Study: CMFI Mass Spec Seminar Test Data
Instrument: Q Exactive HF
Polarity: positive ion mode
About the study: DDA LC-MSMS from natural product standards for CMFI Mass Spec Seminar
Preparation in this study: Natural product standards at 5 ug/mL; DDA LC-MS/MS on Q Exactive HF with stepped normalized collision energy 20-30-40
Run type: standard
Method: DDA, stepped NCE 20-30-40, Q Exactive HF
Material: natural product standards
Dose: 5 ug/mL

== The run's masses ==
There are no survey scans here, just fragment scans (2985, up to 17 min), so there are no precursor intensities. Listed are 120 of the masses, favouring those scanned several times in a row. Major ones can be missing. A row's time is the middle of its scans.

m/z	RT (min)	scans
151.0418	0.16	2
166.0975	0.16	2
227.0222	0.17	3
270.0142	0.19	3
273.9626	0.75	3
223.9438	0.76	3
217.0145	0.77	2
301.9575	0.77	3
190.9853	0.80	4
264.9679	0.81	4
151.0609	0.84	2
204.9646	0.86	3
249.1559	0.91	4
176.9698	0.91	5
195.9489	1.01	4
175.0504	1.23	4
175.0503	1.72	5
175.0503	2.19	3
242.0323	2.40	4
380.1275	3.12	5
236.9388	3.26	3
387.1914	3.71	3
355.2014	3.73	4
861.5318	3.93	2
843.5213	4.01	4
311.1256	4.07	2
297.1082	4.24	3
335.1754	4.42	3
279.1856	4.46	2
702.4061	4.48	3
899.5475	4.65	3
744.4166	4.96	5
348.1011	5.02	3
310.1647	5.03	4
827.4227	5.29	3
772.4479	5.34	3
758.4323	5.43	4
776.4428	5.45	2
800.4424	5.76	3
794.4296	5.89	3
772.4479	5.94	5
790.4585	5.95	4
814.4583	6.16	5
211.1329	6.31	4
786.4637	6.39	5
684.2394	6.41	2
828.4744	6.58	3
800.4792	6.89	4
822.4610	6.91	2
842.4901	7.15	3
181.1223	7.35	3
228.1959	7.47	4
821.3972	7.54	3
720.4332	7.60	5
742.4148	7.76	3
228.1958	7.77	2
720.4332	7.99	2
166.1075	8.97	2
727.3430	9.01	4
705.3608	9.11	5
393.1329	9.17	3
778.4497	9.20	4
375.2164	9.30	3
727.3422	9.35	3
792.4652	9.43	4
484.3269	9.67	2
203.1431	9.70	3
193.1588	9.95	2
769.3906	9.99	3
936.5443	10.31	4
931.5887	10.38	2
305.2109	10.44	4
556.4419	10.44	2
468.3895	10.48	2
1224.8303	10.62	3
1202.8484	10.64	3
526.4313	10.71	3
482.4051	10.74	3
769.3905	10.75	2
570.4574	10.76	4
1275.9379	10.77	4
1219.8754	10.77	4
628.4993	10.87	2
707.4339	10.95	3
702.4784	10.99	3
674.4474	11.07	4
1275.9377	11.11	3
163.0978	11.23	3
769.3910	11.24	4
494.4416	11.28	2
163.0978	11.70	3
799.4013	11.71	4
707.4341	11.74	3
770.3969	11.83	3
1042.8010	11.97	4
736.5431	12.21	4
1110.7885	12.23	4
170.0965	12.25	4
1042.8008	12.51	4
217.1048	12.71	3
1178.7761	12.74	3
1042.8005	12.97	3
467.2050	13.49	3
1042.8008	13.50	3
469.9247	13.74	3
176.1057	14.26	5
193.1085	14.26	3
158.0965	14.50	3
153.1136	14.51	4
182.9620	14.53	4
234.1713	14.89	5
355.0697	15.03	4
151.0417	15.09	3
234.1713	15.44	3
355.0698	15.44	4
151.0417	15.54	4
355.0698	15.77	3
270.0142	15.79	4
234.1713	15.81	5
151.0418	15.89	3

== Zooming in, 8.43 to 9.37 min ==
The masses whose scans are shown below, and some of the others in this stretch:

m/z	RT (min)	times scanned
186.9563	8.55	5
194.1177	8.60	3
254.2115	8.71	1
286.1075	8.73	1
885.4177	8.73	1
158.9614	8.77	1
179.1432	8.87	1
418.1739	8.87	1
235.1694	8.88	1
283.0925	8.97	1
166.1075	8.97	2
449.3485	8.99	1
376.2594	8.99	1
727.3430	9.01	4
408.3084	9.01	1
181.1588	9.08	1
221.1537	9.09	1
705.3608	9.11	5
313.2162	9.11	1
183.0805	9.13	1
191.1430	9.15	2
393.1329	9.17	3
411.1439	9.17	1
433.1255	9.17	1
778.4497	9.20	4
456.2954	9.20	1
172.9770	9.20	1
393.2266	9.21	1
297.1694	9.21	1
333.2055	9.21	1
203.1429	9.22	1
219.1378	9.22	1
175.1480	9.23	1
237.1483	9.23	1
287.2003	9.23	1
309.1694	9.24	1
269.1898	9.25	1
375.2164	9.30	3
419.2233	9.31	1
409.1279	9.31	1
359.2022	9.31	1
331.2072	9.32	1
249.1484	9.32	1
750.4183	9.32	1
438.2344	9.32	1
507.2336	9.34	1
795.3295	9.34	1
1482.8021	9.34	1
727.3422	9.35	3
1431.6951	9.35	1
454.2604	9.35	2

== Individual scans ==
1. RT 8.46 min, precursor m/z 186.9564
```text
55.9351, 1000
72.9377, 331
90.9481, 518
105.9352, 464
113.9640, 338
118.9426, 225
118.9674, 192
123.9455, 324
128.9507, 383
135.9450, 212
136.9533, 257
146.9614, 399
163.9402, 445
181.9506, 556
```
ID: Likely inorganic or metal-containing ion. Confidence 0.80.

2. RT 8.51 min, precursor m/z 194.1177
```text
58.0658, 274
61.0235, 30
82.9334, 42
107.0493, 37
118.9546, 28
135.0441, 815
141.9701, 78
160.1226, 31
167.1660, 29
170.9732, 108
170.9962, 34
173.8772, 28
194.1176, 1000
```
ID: Tentative composition C11H16NO2+. This spectrum alone may not be enough to confirm it. Confidence 0.67.
Fragment ions:
  58.0658 C3H8N+ loss of C8H8O2
  107.0493 C7H7O+ loss of C4H9NO
  135.0441 C8H7O2+ loss of C3H9N
  194.1176 precursor

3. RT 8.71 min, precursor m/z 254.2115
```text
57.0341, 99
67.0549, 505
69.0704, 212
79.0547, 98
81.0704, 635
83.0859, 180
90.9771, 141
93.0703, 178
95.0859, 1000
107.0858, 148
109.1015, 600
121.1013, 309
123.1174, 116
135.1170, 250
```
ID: The ion is C15H28NO2+. Confidence 1.00.
Fragment ions:
  57.0341 C3H5O+ loss of C12H23NO
  67.0549 C5H7+ loss of C10H21NO2
  69.0704 C5H9+ loss of C10H19NO2
  79.0547 C6H7+ loss of C9H21NO2
  81.0704 C6H9+ loss of C9H19NO2
  83.0859 C6H11+ loss of C9H17NO2
  93.0703 C7H9+ loss of C8H19NO2
  95.0859 C7H11+ loss of C8H17NO2
  107.0858 C8H11+ loss of C7H17NO2
  109.1015 C8H13+ loss of C7H15NO2
  121.1013 C9H13+ loss of C6H15NO2
  123.1174 C9H15+ loss of C6H13NO2
  135.1170 C10H15+ loss of C5H13NO2

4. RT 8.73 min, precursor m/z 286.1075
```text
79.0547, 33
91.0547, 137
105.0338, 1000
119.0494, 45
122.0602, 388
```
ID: C16H15NO4, seen as [M+H]+. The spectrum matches N-Benzoyl-(2R,3S)-3-phenylisoserine, c1ccccc1C(NC(=O)c1ccccc1)C(O)C(=O)O (MSI level 2).
Fragment ions:
  79.0547 C6H7+ (*c1ccccc1)
  91.0547 C7H7+ benzyl/tropylium
  105.0338 C7H5O+ benzoyl
  119.0494 C8H7O+ loss of C8H9NO3
  122.0602 C7H8NO+ (*NC(=O)c1ccccc1)

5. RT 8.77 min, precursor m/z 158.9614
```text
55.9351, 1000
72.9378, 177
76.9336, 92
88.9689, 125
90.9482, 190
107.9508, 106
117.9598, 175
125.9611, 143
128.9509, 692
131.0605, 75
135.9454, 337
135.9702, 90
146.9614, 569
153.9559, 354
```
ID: Likely salt cluster ion. Confidence 0.80.

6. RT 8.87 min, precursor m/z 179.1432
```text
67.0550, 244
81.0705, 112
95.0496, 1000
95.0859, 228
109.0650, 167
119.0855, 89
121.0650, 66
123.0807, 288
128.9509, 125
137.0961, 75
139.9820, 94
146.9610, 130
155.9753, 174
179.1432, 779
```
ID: The ion is C12H19O+. Confidence 1.00.
Fragment ions:
  67.0550 C5H7+ loss of C7H12O
  81.0705 C6H9+ loss of C6H10O
  95.0496 C6H7O+ loss of C6H12
  95.0859 C7H11+ loss of C5H8O
  109.0650 C7H9O+ loss of C5H10
  119.0855 C9H11+ loss of C3H8O
  121.0650 C8H9O+ loss of C4H10
  123.0807 C8H11O+ loss of C4H8
  137.0961 C9H13O+ loss of C3H6
  179.1432 precursor
Ranked candidates for C12H18O [M+H]+:
  CCCCCCCC1=CC=CC1=O (in silico): 0.07
  3a,7,7-trimethyl-4,5,6,7a-tetrahydroinden-1-one, CC1(C)CCCC2(C)C=CC(=O)C12: 0.03
  not listed: 0.90

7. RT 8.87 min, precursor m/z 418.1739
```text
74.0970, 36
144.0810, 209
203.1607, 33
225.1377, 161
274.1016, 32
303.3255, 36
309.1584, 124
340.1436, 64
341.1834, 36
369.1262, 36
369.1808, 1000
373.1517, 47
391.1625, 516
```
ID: C22H25N3NaO4+; most likely C22H25N3O4 as [M+Na]+. No structure assigned. Confidence 0.93.
Fragment ions:
  144.0810 C10H10N+
  309.1584 C17H22N2NaO2+ loss of C5H3NO2
  369.1808 C21H25N2O4+ loss of CNNa
  373.1517 C21H22N2NaO3+ loss of CH3NO
  391.1625 C21H24N2NaO4+ loss of HCN

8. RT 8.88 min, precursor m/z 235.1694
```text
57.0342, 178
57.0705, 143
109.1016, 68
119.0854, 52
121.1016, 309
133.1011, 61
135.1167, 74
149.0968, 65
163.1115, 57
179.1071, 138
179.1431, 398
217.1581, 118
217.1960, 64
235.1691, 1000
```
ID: C15H23O2+; most likely C15H22O2 as [M+H]+. No structure assigned. Confidence 0.89.
Fragment ions:
  57.0342 C3H5O+ loss of C12H18O
  57.0705 C4H9+ loss of C11H14O2
  109.1016 C8H13+ loss of C7H10O2
  119.0854 C9H11+ loss of C6H12O2
  121.1016 C9H13+ loss of C6H10O2
  133.1011 C10H13+ loss of C5H10O2
  135.1167 C10H15+ loss of C5H8O2
  149.0968 C10H13O+ loss of C5H10O
  163.1115 C11H15O+ loss of C4H8O
  179.1071 C11H15O2+ loss of C4H8
  179.1431 C12H19O+ loss of C3H4O
  217.1581 C15H21O+ loss of H2O
  235.1691 precursor

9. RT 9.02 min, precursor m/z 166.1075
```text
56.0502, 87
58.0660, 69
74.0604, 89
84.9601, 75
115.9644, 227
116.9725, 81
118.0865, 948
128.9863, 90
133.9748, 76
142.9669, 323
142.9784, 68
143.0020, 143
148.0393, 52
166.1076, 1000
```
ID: The ion is C6H16NO4+. Confidence 0.93.
Fragment ions:
  56.0502 C3H6N+
  58.0660 C3H8N+ loss of C3H8O4
  74.0604 C3H8NO+ loss of C3H8O3
  118.0865 C5H12NO2+ loss of CH4O2
  166.1076 precursor
Ranked candidates for C6H15NO4 [M+H]+:
  2-hydroxy-N,N-bis(2-hydroxyethyl)ethanamine oxide, [O-][N+](CCO)(CCO)CCO: 0.48
  not listed: 0.52

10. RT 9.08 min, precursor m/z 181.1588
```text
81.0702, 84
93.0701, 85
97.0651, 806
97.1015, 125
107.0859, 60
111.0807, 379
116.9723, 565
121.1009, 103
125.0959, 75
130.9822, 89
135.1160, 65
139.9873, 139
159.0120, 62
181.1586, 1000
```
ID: The ion is C12H21O+. Confidence 1.00.
Fragment ions:
  81.0702 C6H9+ loss of C6H12O
  93.0701 C7H9+ loss of C5H12O
  97.0651 C6H9O+ loss of C6H12
  97.1015 C7H13+ loss of C5H8O
  107.0859 C8H11+ loss of C4H10O
  111.0807 C7H11O+ loss of C5H10
  121.1009 C9H13+ loss of C3H8O
  125.0959 C8H13O+ loss of C4H8
  135.1160 C10H15+ loss of C2H6O
  181.1586 precursor

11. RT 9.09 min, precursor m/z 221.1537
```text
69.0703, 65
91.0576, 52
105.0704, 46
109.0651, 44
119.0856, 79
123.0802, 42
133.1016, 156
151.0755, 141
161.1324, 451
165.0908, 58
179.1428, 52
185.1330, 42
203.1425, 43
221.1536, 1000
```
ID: The ion is C14H21O2+. Confidence 0.99.
Fragment ions:
  69.0703 C5H9+ loss of C9H12O2
  105.0704 C8H9+ loss of C6H12O2
  109.0651 C7H9O+ loss of C7H12O
  119.0856 C9H11+ loss of C5H10O2
  123.0802 C8H11O+ loss of C6H10O
  133.1016 C10H13+ loss of C4H8O2
  151.0755 C9H11O2+ loss of C5H10
  161.1324 C12H17+ loss of C2H4O2
  165.0908 C10H13O2+ loss of C4H8
  179.1428 C12H19O+ loss of C2H2O
  185.1330 C14H17+ loss of 2 H2O
  203.1425 C14H19O+ loss of H2O
  221.1536 precursor

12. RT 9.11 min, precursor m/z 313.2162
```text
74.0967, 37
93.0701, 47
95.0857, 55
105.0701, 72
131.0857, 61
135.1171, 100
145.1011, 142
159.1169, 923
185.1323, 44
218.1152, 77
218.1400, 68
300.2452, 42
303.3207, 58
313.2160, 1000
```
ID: The ion is C21H29O2+. Confidence 1.00.
Fragment ions:
  93.0701 C7H9+
  95.0857 C7H11+
  105.0701 C8H9+
  131.0857 C10H11+ loss of C11H18O2
  135.1171 C10H15+ loss of C11H14O2
  145.1011 C11H13+ loss of C10H16O2
  159.1169 C12H15+ loss of C9H14O2
  185.1323 C14H17+ loss of C7H12O2
  313.2160 precursor

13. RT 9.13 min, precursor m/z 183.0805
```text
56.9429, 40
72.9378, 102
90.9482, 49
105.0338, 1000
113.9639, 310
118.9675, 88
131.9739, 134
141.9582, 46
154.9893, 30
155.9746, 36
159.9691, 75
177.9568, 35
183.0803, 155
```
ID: Best structure, with high confidence: Benzophenone, O=C(c1ccccc1)c1ccccc1 (C13H10O, [M+H]+). Confidence 0.92.
Fragment ions:
  105.0338 C7H5O+ benzoyl
  183.0803 precursor
Ranked candidates for C13H10O [M+H]+:
  Benzophenone, O=C(c1ccccc1)c1ccccc1: 0.92
  not listed: 0.08

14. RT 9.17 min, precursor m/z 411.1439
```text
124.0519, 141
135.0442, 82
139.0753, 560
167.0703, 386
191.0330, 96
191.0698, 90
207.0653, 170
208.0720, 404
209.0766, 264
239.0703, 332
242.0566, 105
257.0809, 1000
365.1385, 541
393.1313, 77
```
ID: C23H23O7+; most likely C23H22O7 as [M+H]+. No structure assigned. Confidence 0.99.
Fragment ions:
  124.0519 C7H8O2+•
  135.0442 C8H7O2+
  139.0753 C8H11O2+
  167.0703 C9H11O3+
  191.0698 C11H11O3+
  207.0653 C11H11O4+
  239.0703 C15H11O3+ loss of C8H12O4
  257.0809 C15H13O4+ loss of C8H10O3
  365.1385 C22H21O5+ loss of CH2O2
Ranked candidates for C23H22O7 [M+H]+:
  Tephrosin, COc1cc2c(cc1OC)C1(O)C(=O)c3ccc4c(c3OC1CO2)C=CC(C)(C)O4: 0.28
  alpha-Toxicarol, COc1cc2c(cc1OC)C1C(=O)c3c(O)cc4c(c3OC1CO2)C=CC(C)(C)O4: 0.12
  [IIN-based: Match], C=C(C)C1Cc2c(ccc3c2OC2COc4cc(OC)c(OC)cc4C2(O)C3=O)O1: 0.09
  COc1cc2c(cc1OC)C1C(=O)c3ccc4c(c3OC1C(O)O2)C=CC(C)(C)O4: 0.08
  Sarcolobine, COc1cc2c(cc1OC)C1(O)C(=O)c3ccc4c(c3OC1CO2)C1C(O4)C1(C)C: 0.07
  not listed: 0.36

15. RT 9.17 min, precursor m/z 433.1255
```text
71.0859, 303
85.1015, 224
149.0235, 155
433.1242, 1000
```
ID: Elutes with scan 14, and the two masses fit one molecule, C23H22O7, as [M+H]+ there and [M+Na]+ here. The ion is then C23H22NaO7+.
Fragment ions:
  71.0859 C5H11+
  85.1015 C6H13+
  149.0235 C8H5O3+
  433.1242 precursor

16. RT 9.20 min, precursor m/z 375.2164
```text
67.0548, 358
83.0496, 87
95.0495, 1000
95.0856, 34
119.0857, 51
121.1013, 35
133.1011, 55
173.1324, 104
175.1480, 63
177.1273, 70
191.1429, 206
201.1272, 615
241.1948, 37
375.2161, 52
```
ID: The ion is C22H31O5+. Confidence 1.00.
Fragment ions:
  67.0548 C5H7+
  83.0496 C5H7O+
  95.0495 C6H7O+
  119.0857 C9H11+
  133.1011 C10H13+
  173.1324 C13H17+
  175.1480 C13H19+
  177.1273 C12H17O+ loss of C10H14O4
  191.1429 C13H19O+ loss of C9H12O4
  201.1272 C14H17O+ loss of C8H14O4
  375.2161 precursor

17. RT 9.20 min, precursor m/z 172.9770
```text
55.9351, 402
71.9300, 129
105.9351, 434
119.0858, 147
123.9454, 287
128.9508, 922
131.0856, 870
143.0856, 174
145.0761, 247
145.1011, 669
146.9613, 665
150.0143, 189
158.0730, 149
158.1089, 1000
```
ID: Reads as iron adduct ion (FeC4H7NO3+). Confidence 0.95.

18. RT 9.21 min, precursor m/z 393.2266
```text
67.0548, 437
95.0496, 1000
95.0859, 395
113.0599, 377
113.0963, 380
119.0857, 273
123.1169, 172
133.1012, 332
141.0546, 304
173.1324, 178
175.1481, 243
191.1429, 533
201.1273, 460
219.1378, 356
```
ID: [M+H-H2O]+, C22H34O7, C=CC1(C)CC(=O)C2(O)C(C)(O1)C(OC(C)=O)C(O)C1C(C)(C)CCC(O)C12C, Forskolin [level 2] Isomers are not excluded.
Fragment ions:
  67.0548 C5H7+
  95.0496 C6H7O+
  95.0859 C7H11+
  113.0599 C6H9O2+
  113.0963 C7H13O+
  119.0857 C9H11+
  123.1169 C9H15+
  133.1012 C10H13+
  141.0546 C7H9O3+
  173.1324 C13H17+
  175.1481 C13H19+
  191.1429 C13H19O+
  201.1273 C14H17O+ loss of C8H16O5
  219.1378 C14H19O2+ loss of C8H14O4

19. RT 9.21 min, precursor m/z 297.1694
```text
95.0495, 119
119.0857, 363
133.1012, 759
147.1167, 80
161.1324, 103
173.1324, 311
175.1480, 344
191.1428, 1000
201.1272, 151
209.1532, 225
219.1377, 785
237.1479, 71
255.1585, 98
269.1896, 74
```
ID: The ion is C16H25O5+. Confidence 0.99.
Fragment ions:
  95.0495 C6H7O+
  119.0857 C9H11+ loss of C7H14O5
  133.1012 C10H13+ loss of C6H12O5
  147.1167 C11H15+ loss of C5H10O5
  161.1324 C12H17+ loss of C4H8O5
  173.1324 C13H17+ loss of C3H8O5
  175.1480 C13H19+ loss of C3H6O5
  191.1428 C13H19O+ loss of C3H6O4
  201.1272 C14H17O+
  209.1532 C13H21O2+ loss of C3H4O3
  219.1377 C14H19O2+ loss of C2H6O3
  237.1479 C14H21O3+ loss of C2H4O2
  255.1585 C14H23O4+ loss of C2H2O

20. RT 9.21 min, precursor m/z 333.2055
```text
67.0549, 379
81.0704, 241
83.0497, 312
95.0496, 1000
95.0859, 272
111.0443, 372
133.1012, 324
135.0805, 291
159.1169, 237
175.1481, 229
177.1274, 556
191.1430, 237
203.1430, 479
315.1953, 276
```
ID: The ion is C20H29O4+. Confidence 0.99.
Fragment ions:
  67.0549 C5H7+
  81.0704 C6H9+
  83.0497 C5H7O+
  95.0496 C6H7O+
  95.0859 C7H11+
  111.0443 C6H7O2+
  133.1012 C10H13+
  135.0805 C9H11O+ loss of C11H18O3
  159.1169 C12H15+ loss of C8H14O4
  175.1481 C13H19+ loss of C7H10O4
  177.1274 C12H17O+ loss of C8H12O3
  191.1430 C13H19O+ loss of C7H10O3
  203.1430 C14H19O+ loss of C6H10O3
  315.1953 C20H27O3+ loss of H2O

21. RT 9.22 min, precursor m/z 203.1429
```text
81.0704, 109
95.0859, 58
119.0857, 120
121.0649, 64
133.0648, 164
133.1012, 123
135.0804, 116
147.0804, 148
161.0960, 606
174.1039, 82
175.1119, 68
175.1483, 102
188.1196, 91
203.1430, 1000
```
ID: The ion is C14H19O+. Confidence 0.98.
Fragment ions:
  81.0704 C6H9+ loss of C8H10O
  95.0859 C7H11+ loss of C7H8O
  119.0857 C9H11+ loss of C5H8O
  121.0649 C8H9O+ loss of C6H10
  133.0648 C9H9O+ loss of C5H10
  133.1012 C10H13+ loss of C4H6O
  135.0804 C9H11O+ loss of C5H8
  147.0804 C10H11O+ loss of C4H8
  161.0960 C11H13O+ loss of C3H6
  174.1039 C12H14O+•
  175.1119 C12H15O+ loss of C2H4
  175.1483 C13H19+ loss of CO
  188.1196 C13H16O+•
  203.1430 precursor

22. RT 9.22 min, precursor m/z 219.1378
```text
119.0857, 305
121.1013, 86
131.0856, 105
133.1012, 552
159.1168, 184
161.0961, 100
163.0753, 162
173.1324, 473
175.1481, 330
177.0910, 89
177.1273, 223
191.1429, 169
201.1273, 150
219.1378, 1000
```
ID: The ion is C14H19O2+. Confidence 1.00.
Fragment ions:
  119.0857 C9H11+ loss of C5H8O2
  121.1013 C9H13+ loss of C5H6O2
  131.0856 C10H11+ loss of C4H8O2
  133.1012 C10H13+ loss of C4H6O2
  159.1168 C12H15+ loss of C2H4O2
  161.0961 C11H13O+ loss of C3H6O
  163.0753 C10H11O2+ loss of C4H8
  173.1324 C13H17+ loss of CH2O2
  175.1481 C13H19+ loss of CO2
  177.0910 C11H13O2+ loss of C3H6
  177.1273 C12H17O+ loss of C2H2O
  191.1429 C13H19O+ loss of CO
  201.1273 C14H17O+ loss of H2O
  219.1378 precursor

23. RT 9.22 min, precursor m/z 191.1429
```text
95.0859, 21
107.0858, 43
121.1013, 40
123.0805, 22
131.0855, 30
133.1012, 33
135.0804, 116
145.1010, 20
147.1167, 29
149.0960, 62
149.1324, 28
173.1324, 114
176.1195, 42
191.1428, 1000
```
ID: The ion is C13H19O+. Confidence 1.00.
Fragment ions:
  95.0859 C7H11+ loss of C6H8O
  107.0858 C8H11+ loss of C5H8O
  121.1013 C9H13+ loss of C4H6O
  123.0805 C8H11O+ loss of C5H8
  131.0855 C10H11+ loss of C3H8O
  133.1012 C10H13+ loss of C3H6O
  135.0804 C9H11O+ loss of C4H8
  145.1010 C11H13+ loss of C2H6O
  147.1167 C11H15+ loss of C2H4O
  149.0960 C10H13O+ loss of C3H6
  149.1324 C11H17+ loss of C2H2O
  173.1324 C13H17+ loss of H2O
  176.1195 C12H16O+•
  191.1428 precursor

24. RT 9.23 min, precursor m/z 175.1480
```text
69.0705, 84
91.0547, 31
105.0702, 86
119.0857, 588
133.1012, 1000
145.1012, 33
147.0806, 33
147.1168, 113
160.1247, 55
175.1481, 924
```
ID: The ion is C13H19+. Confidence 1.00.
Fragment ions:
  69.0705 C5H9+ loss of C8H10
  105.0702 C8H9+ loss of C5H10
  119.0857 C9H11+ loss of C4H8
  133.1012 C10H13+ loss of C3H6
  147.1168 C11H15+ loss of C2H4
  175.1481 precursor
Ranked candidates for C13H20O [M+H-H2O]+:
  2,5,5-trimethyl-1,3,6,7-tetrahydronaphthalen-2-ol, CC1(O)CC=C2C(=CCCC2(C)C)C1: 0.12
  CC1=CC2=CC(O)CC(C)(C)C2CC1 (in silico): 0.03
  not listed: 0.85

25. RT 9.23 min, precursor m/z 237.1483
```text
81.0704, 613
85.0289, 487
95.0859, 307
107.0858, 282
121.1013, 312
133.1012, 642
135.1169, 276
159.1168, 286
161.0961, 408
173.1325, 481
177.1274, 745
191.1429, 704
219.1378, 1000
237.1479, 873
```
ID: Level 3: related to the [M+H-2H2O]+ ion of Dihydroartemisinin, CC1CCC2C(C)C(O)OC3OC4(C)CCC1C32OO4, with -C (-12.0000 Da). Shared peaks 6, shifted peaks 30. That gives C14H21O3+. Treat the relationship as a lead only.
Fragment ions:
  81.0704 C6H9+ loss of C8H12O3
  95.0859 C7H11+ loss of C7H10O3
  107.0858 C8H11+ loss of C6H10O3
  121.1013 C9H13+ loss of C5H8O3
  133.1012 C10H13+ loss of C4H8O3
  135.1169 C10H15+ loss of C4H6O3
  159.1168 C12H15+ loss of C2H6O3
  161.0961 C11H13O+ loss of C3H8O2
  173.1325 C13H17+ loss of CH2O2 + H2O
  177.1274 C12H17O+ loss of C2H4O2
  191.1429 C13H19O+ loss of CH2O2
  219.1378 C14H19O2+ loss of H2O
  237.1479 precursor

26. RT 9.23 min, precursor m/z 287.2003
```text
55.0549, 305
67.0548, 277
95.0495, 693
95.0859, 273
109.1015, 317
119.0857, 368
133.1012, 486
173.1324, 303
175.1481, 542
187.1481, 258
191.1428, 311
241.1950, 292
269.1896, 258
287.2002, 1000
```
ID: The ion is C19H27O2+. Confidence 0.99.
Fragment ions:
  55.0549 C4H7+
  67.0548 C5H7+
  95.0495 C6H7O+ loss of C13H20O
  95.0859 C7H11+ loss of C12H16O2
  109.1015 C8H13+ loss of C11H14O2
  119.0857 C9H11+ loss of C10H16O2
  133.1012 C10H13+ loss of C9H14O2
  173.1324 C13H17+ loss of C6H10O2
  175.1481 C13H19+ loss of C6H8O2
  187.1481 C14H19+ loss of C5H8O2
  191.1428 C13H19O+ loss of C6H8O
  241.1950 C18H25+ loss of CH2O2
  269.1896 C19H25O+ loss of H2O
  287.2002 precursor
Ranked candidates for C19H28O3 [M+H-H2O]+:
  CCCCC1=C(C)C(O)(C=CC(C)=CC=O)C(C)(C)CC1=O: 0.10
  not listed: 0.90

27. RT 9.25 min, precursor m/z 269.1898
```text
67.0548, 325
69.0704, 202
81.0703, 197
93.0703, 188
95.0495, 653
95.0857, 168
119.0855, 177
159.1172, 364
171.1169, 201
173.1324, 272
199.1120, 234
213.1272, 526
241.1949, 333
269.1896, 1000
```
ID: The ion is C19H25O+. Confidence 1.00.
Fragment ions:
  67.0548 C5H7+
  69.0704 C5H9+
  81.0703 C6H9+ loss of C13H16O
  93.0703 C7H9+ loss of C12H16O
  95.0495 C6H7O+ loss of C13H18
  95.0857 C7H11+ loss of C12H14O
  119.0855 C9H11+ loss of C10H14O
  159.1172 C12H15+ loss of C7H10O
  171.1169 C13H15+ loss of C6H10O
  173.1324 C13H17+ loss of C6H8O
  199.1120 C14H15O+ loss of C5H10
  213.1272 C15H17O+ loss of C4H8
  241.1949 C18H25+ loss of CO
  269.1896 precursor

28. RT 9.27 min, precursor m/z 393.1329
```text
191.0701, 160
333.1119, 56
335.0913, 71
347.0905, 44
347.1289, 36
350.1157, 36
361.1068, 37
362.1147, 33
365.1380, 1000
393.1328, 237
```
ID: Comes out with scan 14, and together they fit one molecule, C23H22O7, as [M+H]+ there and [M+H-H2O]+ here. Level 2: Tephrosin | C23H22O7 | [M+H-H2O]+ | COc1cc2c(cc1OC)C1(O)C(=O)c3ccc4c(c3OC1CO2)C=CC(C)(C)O4 A positional isomer or stereoisomer could give the same spectrum.
Fragment ions:
  191.0701 C11H11O3+
  333.1119 C21H17O4+ loss of C2H4O2
  335.0913 C20H15O5+ loss of C3H6O
  347.1289 C22H19O4+ loss of CH2O2
  361.1068 C22H17O5+ loss of CH4O
  365.1380 C22H21O5+ loss of CO
  393.1328 precursor

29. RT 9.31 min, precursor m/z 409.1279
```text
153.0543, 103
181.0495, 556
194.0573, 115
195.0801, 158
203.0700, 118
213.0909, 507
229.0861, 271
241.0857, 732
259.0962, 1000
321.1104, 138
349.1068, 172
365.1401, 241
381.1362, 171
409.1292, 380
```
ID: The ion is C23H21O7+. Confidence 0.99.
Fragment ions:
  153.0543 C8H9O3+
  181.0495 C9H9O4+
  194.0573 C10H10O4+•
  195.0801 C14H11O+
  203.0700 C12H11O3+
  213.0909 C14H13O2+ loss of C9H8O5
  229.0861 C14H13O3+ loss of C9H8O4
  241.0857 C15H13O3+ loss of C8H8O4
  259.0962 C15H15O4+ loss of C8H6O3
  349.1068 C21H17O5+ loss of C2H4O2
  409.1292 precursor

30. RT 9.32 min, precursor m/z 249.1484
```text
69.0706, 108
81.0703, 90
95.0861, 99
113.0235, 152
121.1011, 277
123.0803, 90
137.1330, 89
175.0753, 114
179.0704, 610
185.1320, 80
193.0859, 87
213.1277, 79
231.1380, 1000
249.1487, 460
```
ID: C15H21O3+; most likely C15H20O3 as [M+H]+. No structure assigned. Confidence 0.77.
Fragment ions:
  69.0706 C5H9+ loss of C10H12O3
  81.0703 C6H9+ loss of C9H12O3
  95.0861 C7H11+ loss of C8H10O3
  113.0235 C5H5O3+ loss of C10H16
  121.1011 C9H13+ loss of C6H8O3
  123.0803 C8H11O+ loss of C7H10O2
  137.1330 C10H17+ loss of C5H4O3
  175.0753 C11H11O2+ loss of C4H10O
  179.0704 C10H11O3+ loss of C5H10
  185.1320 C14H17+ loss of CH2O2 + H2O
  193.0859 C11H13O3+ loss of C4H8
  213.1277 C15H17O+ loss of 2 H2O
  231.1380 C15H19O2+ loss of H2O
  249.1487 precursor

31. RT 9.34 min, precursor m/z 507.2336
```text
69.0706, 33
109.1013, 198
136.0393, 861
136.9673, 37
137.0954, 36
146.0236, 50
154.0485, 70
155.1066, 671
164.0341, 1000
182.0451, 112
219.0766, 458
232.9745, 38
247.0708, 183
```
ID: The ion is C25H35N2O9+. Confidence 1.00. Likely class: Benzene and substituted derivatives.
Fragment ions:
  109.1013 C8H13+
  136.0393 C7H6NO2+
  155.1066 C9H15O2+
  164.0341 C8H6NO3+
  182.0451 C8H8NO4+
  219.0766 C11H11N2O3+
  247.0708 C12H11N2O4+

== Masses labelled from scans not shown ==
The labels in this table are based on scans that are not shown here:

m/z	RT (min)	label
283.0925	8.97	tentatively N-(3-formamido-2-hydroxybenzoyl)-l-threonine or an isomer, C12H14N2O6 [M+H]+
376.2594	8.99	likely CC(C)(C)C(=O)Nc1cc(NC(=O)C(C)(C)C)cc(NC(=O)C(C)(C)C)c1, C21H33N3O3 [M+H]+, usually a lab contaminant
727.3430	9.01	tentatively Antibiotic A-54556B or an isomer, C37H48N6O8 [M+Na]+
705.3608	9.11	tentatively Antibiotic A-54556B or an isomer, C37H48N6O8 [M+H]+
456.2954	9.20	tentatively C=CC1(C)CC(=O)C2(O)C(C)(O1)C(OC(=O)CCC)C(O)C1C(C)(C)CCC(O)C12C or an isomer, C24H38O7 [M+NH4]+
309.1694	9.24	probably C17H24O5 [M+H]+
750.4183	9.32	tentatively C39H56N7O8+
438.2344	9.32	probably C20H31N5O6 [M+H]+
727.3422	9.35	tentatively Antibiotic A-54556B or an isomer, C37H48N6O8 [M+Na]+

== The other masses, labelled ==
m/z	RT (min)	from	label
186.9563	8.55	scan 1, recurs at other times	probably an inorganic or metal-containing ion (perhaps background, or a peak's tail)
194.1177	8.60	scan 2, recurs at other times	tentatively C11H16NO2+ (perhaps background, or a peak's tail)
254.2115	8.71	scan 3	C15H28NO2+
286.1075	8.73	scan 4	putatively N-Benzoyl-(2R,3S)-3-phenylisoserine, C16H15NO4 [M+H]+
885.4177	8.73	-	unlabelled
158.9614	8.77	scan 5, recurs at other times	probably a salt cluster ion (perhaps background, or a peak's tail)
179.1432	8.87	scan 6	C12H19O+
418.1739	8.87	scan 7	probably C22H25N3O4 [M+Na]+
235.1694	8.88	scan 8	probably C15H22O2 [M+H]+
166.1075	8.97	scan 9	C6H16NO4+
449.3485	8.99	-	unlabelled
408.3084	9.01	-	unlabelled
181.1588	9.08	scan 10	C12H21O+
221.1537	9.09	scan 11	C14H21O2+
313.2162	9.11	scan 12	C21H29O2+
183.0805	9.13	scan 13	Benzophenone, C13H10O [M+H]+, usually a lab contaminant
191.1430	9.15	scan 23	C13H19O+
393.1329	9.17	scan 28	putatively Tephrosin, C23H22O7 [M+H-H2O]+
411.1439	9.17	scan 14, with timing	probably [M+H]+ of the molecule that gives 393.1329 (putatively Tephrosin)
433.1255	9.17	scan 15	probably C23H22O7 [M+Na]+
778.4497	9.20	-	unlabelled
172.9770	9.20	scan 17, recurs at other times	probably an iron adduct ion (perhaps background, or a peak's tail)
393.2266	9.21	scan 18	putatively Forskolin, C22H34O7 [M+H-H2O]+
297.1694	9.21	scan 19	C16H25O5+
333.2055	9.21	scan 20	C20H29O4+
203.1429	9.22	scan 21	C14H19O+
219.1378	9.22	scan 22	C14H19O2+
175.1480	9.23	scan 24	C13H19+
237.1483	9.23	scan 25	C14H21O3+
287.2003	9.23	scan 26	C19H27O2+
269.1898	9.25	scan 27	C19H25O+
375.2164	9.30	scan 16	C22H31O5+
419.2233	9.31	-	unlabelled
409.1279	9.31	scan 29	C23H21O7+
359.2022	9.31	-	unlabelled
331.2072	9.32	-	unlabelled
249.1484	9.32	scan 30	probably C15H20O3 [M+H]+
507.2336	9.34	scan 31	C25H35N2O9+
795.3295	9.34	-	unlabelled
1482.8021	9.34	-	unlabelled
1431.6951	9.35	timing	probably [2M+Na]+ of the molecule that gives 727.3422 (tentatively Antibiotic A-54556B or an isomer)
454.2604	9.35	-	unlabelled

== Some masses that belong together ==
- At 9.17 min, 2 masses probably come from one molecule, putatively Tephrosin (C23H22O7): 393.1329 [M+H-H2O]+ and 411.1439 [M+H]+.
- At 9.35 min, 2 masses probably come from one molecule, tentatively Antibiotic A-54556B or an isomer (C37H48N6O8): 727.3422 [M+Na]+ and 1431.6951 [2M+Na]+.